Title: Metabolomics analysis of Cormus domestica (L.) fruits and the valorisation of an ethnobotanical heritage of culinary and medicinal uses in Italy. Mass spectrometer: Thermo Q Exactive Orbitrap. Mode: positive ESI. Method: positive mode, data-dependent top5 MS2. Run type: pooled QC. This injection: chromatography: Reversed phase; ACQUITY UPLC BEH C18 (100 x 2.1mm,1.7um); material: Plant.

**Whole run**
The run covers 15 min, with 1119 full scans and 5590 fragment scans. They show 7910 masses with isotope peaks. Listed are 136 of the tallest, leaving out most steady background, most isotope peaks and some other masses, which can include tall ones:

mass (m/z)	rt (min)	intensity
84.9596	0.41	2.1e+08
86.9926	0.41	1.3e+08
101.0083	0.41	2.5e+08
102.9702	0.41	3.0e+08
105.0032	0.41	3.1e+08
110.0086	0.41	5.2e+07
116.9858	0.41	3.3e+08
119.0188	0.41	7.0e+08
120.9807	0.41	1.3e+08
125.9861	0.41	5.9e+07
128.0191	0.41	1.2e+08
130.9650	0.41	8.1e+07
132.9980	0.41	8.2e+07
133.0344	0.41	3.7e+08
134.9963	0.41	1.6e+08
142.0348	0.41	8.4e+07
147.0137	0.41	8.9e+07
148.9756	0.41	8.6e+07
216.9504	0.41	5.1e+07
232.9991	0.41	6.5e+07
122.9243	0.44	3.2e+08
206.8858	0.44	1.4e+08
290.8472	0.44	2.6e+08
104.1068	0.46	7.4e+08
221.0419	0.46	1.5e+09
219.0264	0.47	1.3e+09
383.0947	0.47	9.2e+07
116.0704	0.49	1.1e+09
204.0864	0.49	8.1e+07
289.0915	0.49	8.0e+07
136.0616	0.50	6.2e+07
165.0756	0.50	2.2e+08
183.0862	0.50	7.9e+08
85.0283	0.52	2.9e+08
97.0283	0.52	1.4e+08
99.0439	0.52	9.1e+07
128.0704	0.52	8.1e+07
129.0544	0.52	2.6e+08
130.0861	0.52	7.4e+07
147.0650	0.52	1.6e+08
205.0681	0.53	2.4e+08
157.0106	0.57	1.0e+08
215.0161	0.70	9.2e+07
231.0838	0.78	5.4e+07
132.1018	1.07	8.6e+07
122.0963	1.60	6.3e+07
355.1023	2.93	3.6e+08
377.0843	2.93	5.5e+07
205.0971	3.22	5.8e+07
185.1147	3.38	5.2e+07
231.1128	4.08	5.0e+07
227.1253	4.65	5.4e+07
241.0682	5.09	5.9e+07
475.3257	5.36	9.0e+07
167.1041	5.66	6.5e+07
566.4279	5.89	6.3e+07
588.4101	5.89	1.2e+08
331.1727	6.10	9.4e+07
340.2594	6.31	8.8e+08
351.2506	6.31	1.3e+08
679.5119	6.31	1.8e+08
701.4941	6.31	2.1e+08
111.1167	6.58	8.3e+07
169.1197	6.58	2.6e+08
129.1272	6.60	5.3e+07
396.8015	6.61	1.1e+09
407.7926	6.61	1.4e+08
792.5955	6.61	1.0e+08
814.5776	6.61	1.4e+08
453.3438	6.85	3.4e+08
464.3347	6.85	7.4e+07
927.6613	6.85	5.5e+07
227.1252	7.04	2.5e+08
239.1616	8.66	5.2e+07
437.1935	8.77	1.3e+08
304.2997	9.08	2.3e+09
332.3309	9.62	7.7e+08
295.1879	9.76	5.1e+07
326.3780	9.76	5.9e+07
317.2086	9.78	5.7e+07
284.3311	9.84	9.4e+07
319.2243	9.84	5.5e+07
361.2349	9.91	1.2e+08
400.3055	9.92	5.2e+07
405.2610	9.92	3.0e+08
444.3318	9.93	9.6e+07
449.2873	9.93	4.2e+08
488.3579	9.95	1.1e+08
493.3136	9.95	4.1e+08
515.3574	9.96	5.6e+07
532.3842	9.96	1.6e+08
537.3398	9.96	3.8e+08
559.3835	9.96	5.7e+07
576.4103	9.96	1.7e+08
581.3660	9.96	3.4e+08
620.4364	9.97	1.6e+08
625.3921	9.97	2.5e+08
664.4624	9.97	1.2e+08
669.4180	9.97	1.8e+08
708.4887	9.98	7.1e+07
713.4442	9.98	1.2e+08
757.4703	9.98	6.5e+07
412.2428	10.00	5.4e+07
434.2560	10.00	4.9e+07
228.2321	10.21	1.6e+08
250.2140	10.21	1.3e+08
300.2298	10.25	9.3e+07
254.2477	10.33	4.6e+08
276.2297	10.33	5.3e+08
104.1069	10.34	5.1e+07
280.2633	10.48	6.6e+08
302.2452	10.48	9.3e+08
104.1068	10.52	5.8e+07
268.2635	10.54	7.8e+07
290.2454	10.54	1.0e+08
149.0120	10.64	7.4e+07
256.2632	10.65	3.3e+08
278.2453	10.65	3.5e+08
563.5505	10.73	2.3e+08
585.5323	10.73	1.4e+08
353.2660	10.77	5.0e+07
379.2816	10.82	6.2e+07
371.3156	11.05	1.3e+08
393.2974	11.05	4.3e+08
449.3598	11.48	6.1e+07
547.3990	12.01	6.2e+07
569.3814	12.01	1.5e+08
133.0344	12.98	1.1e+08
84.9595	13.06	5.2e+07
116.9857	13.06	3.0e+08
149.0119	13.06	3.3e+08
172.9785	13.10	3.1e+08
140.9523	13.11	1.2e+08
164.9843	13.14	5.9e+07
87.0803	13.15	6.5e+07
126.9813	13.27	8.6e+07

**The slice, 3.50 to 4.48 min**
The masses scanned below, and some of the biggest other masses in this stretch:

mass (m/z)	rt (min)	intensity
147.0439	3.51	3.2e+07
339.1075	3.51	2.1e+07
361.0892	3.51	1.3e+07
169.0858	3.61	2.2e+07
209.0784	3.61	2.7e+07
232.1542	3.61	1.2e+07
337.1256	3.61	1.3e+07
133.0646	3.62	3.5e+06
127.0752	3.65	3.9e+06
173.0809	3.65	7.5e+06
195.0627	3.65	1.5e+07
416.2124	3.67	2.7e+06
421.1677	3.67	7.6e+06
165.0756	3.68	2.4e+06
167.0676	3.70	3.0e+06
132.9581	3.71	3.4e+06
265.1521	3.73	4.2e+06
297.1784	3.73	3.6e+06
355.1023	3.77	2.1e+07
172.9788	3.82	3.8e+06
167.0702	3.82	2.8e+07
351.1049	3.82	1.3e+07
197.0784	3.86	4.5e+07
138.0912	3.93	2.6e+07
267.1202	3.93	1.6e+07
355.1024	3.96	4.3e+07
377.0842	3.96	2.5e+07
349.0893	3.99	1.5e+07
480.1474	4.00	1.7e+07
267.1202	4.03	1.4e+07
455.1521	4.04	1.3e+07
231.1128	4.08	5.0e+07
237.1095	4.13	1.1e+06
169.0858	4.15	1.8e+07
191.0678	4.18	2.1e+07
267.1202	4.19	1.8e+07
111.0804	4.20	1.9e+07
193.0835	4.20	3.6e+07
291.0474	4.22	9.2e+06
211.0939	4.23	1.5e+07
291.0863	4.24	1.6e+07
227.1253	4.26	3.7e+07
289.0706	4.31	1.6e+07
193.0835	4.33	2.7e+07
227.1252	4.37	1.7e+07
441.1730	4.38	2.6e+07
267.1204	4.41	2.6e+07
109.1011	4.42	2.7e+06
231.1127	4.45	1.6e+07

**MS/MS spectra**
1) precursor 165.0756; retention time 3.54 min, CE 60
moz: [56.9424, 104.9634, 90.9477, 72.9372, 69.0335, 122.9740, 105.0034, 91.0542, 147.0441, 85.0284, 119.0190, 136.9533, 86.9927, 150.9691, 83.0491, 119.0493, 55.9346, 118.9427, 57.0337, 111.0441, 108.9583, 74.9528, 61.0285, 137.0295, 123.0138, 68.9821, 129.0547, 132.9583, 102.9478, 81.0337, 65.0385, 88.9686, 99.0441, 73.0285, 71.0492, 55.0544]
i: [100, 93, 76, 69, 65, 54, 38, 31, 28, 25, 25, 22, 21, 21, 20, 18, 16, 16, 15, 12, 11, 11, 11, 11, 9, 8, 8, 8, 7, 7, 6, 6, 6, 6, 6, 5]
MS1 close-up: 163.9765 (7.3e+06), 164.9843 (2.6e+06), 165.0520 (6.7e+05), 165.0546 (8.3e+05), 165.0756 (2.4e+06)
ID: Ion C6H13O5+, likely [M+H]+ of C6H12O5; structure open. Some main peaks are unassigned, so the spectrum may be mixed. The spectrum may be mixed.

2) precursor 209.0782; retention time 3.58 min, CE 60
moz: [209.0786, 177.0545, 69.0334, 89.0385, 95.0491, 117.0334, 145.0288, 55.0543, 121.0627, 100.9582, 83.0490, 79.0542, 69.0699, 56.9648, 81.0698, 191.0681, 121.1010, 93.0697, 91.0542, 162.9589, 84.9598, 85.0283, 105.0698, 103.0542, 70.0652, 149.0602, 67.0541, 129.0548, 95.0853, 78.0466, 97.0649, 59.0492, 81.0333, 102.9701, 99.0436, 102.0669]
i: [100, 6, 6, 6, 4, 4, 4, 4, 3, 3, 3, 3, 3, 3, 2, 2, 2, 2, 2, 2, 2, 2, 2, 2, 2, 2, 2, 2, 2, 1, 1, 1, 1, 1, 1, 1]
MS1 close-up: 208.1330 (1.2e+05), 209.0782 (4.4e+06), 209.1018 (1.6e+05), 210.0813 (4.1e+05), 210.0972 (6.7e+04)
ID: Precursor loses H2O to 191.0681. By mass alone: 129.0548 C6H9O3+, 97.0649 C6H9O+, 95.0853 C7H11+, 95.0491 C6H7O+, 93.0697 C7H9+, 85.0283 C4H5O2+, 83.0490 C5H7O+, 81.0698 C6H9+, 81.0333 C5H5O+, 79.0542 C6H7+, 70.0652 C4H8N+, 69.0699 C5H9+, 69.0334 C4H5O+, 67.0541 C5H7+, 59.0492 C3H7O+, 55.0543 C4H7+. No formula scored well. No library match.

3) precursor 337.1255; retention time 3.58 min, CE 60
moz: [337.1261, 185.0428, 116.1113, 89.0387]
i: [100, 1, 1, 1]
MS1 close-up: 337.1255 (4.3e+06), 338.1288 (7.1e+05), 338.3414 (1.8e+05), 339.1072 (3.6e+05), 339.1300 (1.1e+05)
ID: Tentatively OCCCc1ccc(OC2OC(CO)C(O)C(O)C2O)cc1 or a related isomer (C15H22O7, [M+Na]+). This ion alone may not settle the call. Confidence 0.51.
Peak assignments: 337.1261 precursor | 185.0428 C6H10NaO5+ | 89.0387 C7H5+

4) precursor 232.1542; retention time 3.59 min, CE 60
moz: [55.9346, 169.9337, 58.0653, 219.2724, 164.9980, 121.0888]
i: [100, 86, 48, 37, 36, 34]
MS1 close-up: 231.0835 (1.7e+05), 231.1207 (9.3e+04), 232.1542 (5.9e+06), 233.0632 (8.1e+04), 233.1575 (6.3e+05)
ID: Best ion formula, uncertain: C11H22NO4+. This scan alone may not settle the call. Some main peaks are unassigned, so the spectrum may be mixed.

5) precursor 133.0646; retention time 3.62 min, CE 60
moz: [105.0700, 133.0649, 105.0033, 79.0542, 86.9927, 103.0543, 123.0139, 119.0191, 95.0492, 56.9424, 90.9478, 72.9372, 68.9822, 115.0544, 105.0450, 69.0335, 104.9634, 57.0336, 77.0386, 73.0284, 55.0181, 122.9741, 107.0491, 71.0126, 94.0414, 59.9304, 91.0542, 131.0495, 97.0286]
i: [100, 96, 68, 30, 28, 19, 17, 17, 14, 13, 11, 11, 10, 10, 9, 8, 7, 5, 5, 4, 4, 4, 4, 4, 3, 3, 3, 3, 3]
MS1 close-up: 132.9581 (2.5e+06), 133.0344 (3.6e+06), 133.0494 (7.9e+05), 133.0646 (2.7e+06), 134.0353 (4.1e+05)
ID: Ion formula C9H9O+; adduct and structure open. The spectrum may be mixed.

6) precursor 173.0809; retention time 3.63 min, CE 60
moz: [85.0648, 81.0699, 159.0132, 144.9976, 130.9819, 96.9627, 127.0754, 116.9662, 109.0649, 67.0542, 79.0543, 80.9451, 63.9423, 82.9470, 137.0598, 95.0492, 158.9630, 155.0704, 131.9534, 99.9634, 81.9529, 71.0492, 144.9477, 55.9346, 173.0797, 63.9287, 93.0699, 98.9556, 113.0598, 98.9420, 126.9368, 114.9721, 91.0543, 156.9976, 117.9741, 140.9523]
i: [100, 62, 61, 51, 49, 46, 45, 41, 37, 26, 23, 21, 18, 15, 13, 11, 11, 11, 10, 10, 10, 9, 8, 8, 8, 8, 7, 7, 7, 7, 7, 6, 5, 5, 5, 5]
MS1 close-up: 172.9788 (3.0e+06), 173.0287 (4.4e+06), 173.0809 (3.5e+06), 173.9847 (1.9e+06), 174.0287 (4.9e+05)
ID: Best ion formula, uncertain: C8H13O4+. Confidence 0.56. The spectrum may be mixed.
Peak assignments: 173.0797 precursor | 155.0704 C8H11O3+ | 137.0598 C8H9O2+ | 127.0754 C7H11O2+ | 113.0598 C6H9O2+ | 109.0649 C7H9O+ | 95.0492 C6H7O+ | 93.0699 C7H9+ | 91.0543 C7H7+ | 85.0648 C5H9O+ | 81.0699 C6H9+ | 79.0543 C6H7+ | 71.0492 C4H7O+ | 67.0542 C5H7+

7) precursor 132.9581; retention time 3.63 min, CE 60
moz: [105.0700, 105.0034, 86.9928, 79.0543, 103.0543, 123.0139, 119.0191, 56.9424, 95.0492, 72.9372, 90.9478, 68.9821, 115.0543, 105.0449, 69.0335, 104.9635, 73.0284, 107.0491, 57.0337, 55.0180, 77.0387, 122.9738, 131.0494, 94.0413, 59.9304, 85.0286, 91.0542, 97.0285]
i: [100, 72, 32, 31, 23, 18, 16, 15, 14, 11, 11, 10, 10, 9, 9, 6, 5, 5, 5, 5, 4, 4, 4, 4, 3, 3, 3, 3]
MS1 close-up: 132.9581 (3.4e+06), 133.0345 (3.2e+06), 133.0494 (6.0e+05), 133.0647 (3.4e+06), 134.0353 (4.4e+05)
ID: Reads as iron adduct ion (FeC2H5O3+). This scan alone may not settle the call. Confidence 0.95. The spectrum may be mixed.

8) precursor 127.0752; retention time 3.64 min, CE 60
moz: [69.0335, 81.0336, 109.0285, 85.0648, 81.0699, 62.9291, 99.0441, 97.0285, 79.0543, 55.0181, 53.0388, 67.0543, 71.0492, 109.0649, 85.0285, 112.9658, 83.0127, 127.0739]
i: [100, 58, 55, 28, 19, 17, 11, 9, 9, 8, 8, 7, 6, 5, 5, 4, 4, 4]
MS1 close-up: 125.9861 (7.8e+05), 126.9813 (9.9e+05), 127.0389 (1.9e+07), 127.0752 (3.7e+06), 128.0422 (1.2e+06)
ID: Ion C7H11O2+, likely [M+H]+ of C7H10O2; structure open. Confidence 0.84. The spectrum may be mixed.
Candidates for C7H10O2 [M+H]+, with the chance of each: 2-(Ethoxymethyl)furan, CCOCc1ccco1: 14% | 6-oxohept-3-enal, CC(=O)CC=CCC=O: 14% | 4-hydroxyhepta-3,5-dien-2-one, CC=CC(O)=CC(C)=O: 12% | none of these: 60%
Peak assignments: 127.0739 precursor | 109.0649 C7H9O+ | 99.0441 C5H7O2+ | 97.0285 C5H5O2+ | 85.0648 C5H9O+ | 85.0285 C4H5O2+ | 81.0699 C6H9+ | 81.0336 C5H5O+ | 79.0543 C6H7+ | 71.0492 C4H7O+ | 69.0335 C4H5O+ | 67.0543 C5H7+ | 55.0181 C3H3O+ | 53.0388 C4H5+

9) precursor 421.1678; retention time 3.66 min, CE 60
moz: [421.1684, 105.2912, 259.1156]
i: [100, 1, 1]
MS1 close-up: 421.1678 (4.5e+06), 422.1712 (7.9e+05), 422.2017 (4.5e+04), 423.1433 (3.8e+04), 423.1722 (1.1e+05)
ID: Best ion formula, uncertain: C16H30NaO11+. This scan alone may not settle the call.

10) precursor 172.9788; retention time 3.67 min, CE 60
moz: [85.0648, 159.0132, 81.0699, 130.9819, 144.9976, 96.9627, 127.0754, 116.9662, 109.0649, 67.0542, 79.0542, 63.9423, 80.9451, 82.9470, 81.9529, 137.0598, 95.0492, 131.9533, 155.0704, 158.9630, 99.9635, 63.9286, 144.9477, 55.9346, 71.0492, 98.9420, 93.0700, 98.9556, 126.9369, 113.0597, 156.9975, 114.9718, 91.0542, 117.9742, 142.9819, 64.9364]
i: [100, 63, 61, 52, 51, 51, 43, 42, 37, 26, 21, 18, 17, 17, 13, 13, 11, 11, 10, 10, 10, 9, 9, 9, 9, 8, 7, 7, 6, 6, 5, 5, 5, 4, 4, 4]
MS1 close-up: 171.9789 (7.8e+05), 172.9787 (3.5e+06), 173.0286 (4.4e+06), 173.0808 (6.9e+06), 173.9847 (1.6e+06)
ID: Likely inorganic or metal-containing ion. Confidence 0.80. The spectrum may be mixed.

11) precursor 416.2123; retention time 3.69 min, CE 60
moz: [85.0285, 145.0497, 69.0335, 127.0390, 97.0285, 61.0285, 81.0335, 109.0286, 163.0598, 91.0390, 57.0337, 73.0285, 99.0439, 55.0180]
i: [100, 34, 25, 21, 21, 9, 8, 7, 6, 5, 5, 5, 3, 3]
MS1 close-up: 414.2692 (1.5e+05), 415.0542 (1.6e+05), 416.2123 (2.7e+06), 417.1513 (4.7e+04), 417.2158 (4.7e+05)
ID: Tentatively CCCCOC1OC(CO)C(OC2OC(CO)C(O)C(O)C2O)C(O)C1O or a related isomer (C16H30O11, [M+NH4]+). Confidence 0.52.
Candidates for C16H30O11 [M+NH4]+, with the chance of each: CCCCOC1OC(CO)C(OC2OC(CO)C(O)C(O)C2O)C(O)C1O: 34% | none of these: 66%
Peak assignments: 163.0598 C6H11O5+ | 145.0497 C6H9O4+ | 127.0390 C6H7O3+ | 109.0286 C6H5O2+ | 97.0285 C5H5O2+ | 91.0390 C3H7O3+ | 85.0285 C4H5O2+ | 81.0335 C5H5O+ | 73.0285 C3H5O2+ | 69.0335 C4H5O+ | 61.0285 C2H5O2+ | 57.0337 C3H5O+

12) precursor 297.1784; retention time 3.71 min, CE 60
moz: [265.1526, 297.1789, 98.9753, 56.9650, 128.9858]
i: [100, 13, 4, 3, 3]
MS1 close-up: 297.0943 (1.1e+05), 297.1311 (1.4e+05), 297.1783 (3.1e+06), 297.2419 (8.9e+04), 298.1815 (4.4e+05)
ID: Precursor loses CH4O to 265.1526. Formula candidates: C13H26N2NaO4+, score 0.09. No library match.

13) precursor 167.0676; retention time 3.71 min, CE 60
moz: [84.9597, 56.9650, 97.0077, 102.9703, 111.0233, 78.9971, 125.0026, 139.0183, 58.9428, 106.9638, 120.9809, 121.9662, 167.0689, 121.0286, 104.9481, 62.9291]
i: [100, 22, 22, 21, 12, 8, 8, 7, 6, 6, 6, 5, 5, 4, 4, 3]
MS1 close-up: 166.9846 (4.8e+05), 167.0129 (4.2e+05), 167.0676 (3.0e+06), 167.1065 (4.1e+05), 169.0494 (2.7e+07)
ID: Ion formula C7H12NaO3+; adduct and structure open. This ion alone may not settle the call. Some main peaks are unassigned, so the spectrum may be mixed.

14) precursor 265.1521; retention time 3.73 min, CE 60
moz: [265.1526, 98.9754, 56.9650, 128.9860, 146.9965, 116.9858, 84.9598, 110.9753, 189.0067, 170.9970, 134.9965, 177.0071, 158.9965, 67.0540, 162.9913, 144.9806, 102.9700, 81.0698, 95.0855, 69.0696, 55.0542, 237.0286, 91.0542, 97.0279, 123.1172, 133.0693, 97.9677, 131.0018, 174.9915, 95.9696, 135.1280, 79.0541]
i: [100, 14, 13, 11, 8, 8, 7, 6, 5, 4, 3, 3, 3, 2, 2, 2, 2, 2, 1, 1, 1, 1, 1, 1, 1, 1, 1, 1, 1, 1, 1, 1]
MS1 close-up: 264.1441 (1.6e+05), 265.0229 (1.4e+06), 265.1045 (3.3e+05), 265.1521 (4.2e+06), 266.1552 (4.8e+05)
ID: Ion formula C12H22N2NaO3+; adduct and structure open. This ion alone may not settle the call.

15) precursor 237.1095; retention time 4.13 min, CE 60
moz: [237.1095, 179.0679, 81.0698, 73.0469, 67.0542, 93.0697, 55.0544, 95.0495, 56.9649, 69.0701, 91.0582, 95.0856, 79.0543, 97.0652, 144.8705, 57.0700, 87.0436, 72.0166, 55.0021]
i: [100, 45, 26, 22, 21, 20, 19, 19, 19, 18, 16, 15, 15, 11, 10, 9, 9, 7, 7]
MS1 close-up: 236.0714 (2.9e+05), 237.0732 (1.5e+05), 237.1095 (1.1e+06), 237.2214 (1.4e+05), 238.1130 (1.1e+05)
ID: Ion C11H18NaO4+, likely [M+Na]+ of C11H18O4; structure open. This scan alone may not settle the call. Confidence 0.91.
Peak assignments: 237.1095 precursor | 179.0679 C8H12NaO3+ | 97.0652 C6H9O+ | 95.0856 C7H11+ | 95.0495 C6H7O+ | 93.0697 C7H9+ | 87.0436 C4H7O2+ | 81.0698 C6H9+ | 79.0543 C6H7+ | 69.0701 C5H9+ | 67.0542 C5H7+ | 57.0700 C4H9+ | 55.0544 C4H7+

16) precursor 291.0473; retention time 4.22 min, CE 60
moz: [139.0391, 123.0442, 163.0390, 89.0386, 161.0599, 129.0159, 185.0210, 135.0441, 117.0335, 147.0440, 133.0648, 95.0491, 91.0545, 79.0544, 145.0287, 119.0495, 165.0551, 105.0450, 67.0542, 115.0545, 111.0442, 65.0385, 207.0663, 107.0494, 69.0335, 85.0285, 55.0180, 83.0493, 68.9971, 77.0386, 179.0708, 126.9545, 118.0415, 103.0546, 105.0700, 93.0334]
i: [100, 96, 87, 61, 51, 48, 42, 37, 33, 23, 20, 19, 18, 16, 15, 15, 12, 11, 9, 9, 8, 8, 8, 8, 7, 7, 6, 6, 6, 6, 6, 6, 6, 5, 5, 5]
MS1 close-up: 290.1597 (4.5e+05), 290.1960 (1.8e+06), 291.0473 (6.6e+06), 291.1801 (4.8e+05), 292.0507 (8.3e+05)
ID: Best ion formula, uncertain: C12H12NaO7+. Confidence 0.65.
Peak assignments: 207.0663 C11H11O4+ | 185.0210 C9H6NaO3+ | 179.0708 C10H11O3+ | 165.0551 C9H9O3+ | 163.0390 C9H7O3+ | 161.0599 C10H9O2+ | 147.0440 C9H7O2+ | 145.0287 C9H5O2+ | 139.0391 C7H7O3+ | 135.0441 C8H7O2+ | 133.0648 C9H9O+ | 129.0159 C3H6NaO4+ | 123.0442 C7H7O2+ | 119.0495 C8H7O+ | 117.0335 C8H5O+ | 115.0545 C9H7+ | 111.0442 C6H7O2+ | 107.0494 C7H7O+ | 105.0700 C8H9+ | 103.0546 C8H7+ | 95.0491 C6H7O+ | 93.0334 C6H5O+ | 91.0545 C7H7+ | 89.0386 C7H5+ | 85.0285 C4H5O2+ | 83.0493 C5H7O+ | 79.0544 C6H7+ | 77.0386 C6H5+ | 69.0335 C4H5O+ | 68.9971 C3HO2+ | 67.0542 C5H7+ | 65.0385 C5H5+ | 55.0180 C3H3O+

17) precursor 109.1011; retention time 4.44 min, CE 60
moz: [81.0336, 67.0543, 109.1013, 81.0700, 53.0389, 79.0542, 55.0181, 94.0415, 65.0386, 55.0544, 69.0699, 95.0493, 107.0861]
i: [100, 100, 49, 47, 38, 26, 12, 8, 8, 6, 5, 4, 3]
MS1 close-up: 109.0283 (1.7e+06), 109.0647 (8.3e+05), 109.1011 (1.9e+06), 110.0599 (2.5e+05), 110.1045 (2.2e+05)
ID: Ion formula C8H13+; adduct and structure open. Confidence 1.00. The spectrum may be mixed.
Peak assignments: 109.1013 precursor | 81.0700 C6H9+ | 79.0542 C6H7+ | 69.0699 C5H9+ | 67.0543 C5H7+ | 65.0386 C5H5+ | 55.0544 C4H7+ | 53.0389 C4H5+

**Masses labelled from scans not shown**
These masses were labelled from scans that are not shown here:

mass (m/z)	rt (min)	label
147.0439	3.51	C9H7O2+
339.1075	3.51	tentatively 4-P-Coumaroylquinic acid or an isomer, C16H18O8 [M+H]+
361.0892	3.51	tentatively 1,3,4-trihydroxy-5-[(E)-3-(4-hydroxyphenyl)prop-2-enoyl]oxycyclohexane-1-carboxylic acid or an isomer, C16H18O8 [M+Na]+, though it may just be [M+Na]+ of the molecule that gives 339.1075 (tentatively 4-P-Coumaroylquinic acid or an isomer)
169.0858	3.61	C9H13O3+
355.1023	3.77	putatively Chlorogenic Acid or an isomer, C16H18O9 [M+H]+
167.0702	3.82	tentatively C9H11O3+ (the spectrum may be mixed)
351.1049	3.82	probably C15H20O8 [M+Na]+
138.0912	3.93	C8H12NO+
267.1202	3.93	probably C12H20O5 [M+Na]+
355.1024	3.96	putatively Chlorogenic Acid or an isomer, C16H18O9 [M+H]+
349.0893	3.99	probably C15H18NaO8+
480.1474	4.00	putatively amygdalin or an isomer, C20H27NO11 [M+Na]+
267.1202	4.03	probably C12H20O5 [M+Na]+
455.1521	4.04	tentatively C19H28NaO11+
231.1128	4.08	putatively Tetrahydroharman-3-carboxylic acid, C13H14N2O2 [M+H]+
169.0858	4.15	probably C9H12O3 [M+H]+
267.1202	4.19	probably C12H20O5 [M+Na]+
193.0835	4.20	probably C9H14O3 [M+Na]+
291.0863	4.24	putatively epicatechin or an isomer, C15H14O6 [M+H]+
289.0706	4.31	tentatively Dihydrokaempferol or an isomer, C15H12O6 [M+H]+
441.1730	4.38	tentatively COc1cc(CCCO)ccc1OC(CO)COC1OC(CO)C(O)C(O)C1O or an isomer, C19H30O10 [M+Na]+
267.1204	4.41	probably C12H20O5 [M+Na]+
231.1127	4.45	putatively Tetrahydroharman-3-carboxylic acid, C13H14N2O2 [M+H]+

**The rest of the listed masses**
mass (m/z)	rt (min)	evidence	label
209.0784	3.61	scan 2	unassigned
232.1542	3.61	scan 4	tentatively C11H22NO4+ (the spectrum may be mixed)
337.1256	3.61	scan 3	tentatively OCCCc1ccc(OC2OC(CO)C(O)C(O)C2O)cc1 or an isomer, C15H22O7 [M+Na]+
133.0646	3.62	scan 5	probably C9H9O+ (the spectrum may be mixed)
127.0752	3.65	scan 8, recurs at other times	probably C7H10O2 [M+H]+ (the spectrum may be mixed) (perhaps background, or a peak's tail)
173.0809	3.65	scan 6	tentatively C8H13O4+ (the spectrum may be mixed)
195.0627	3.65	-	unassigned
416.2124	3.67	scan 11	tentatively CCCCOC1OC(CO)C(OC2OC(CO)C(O)C(O)C2O)C(O)C1O or an isomer, C16H30O11 [M+NH4]+
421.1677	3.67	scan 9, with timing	probably [M+Na]+ of the molecule that gives 416.2124 (tentatively CCCCOC1OC(CO)C(OC2OC(CO)C(O)C(O)C2O)C(O)C1O or an isomer)
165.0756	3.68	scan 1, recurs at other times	probably C6H12O5 [M+H]+ (the spectrum may be mixed) (perhaps background, or a peak's tail)
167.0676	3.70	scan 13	probably C7H12NaO3+ (the spectrum may be mixed)
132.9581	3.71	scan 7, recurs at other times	probably an iron adduct ion (perhaps background, or a peak's tail)
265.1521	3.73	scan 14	probably C12H22N2NaO3+
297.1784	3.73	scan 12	unassigned
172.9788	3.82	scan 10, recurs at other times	probably an inorganic or metal-containing ion (perhaps background, or a peak's tail)
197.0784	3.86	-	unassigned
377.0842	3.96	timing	probably [M+Na]+ of the molecule that gives 355.1024 (putatively Chlorogenic Acid or an isomer)
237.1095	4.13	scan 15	probably C11H18O4 [M+Na]+
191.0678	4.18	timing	probably [M+Na]+ of the molecule that gives 169.0858 (C9H12O3)
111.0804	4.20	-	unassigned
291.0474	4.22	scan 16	tentatively C12H12NaO7+
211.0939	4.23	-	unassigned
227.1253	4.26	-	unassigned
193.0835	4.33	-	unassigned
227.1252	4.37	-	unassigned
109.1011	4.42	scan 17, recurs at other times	C8H13+ (the spectrum may be mixed) (perhaps background, or a peak's tail)

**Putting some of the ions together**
- At 3.67 min, 2 masses probably come from one molecule, tentatively CCCCOC1OC(CO)C(OC2OC(CO)C(O)C(O)C2O)C(O)C1O or an isomer (C16H30O11): 416.2124 [M+NH4]+ and 421.1677 [M+Na]+.
- At 3.96 min, 2 masses probably come from one molecule, putatively Chlorogenic Acid or an isomer (C16H18O9): 355.1024 [M+H]+ and 377.0842 [M+Na]+.
- At 4.15 min, 2 masses probably come from one molecule, C9H12O3: 169.0858 [M+H]+ and 191.0678 [M+Na]+.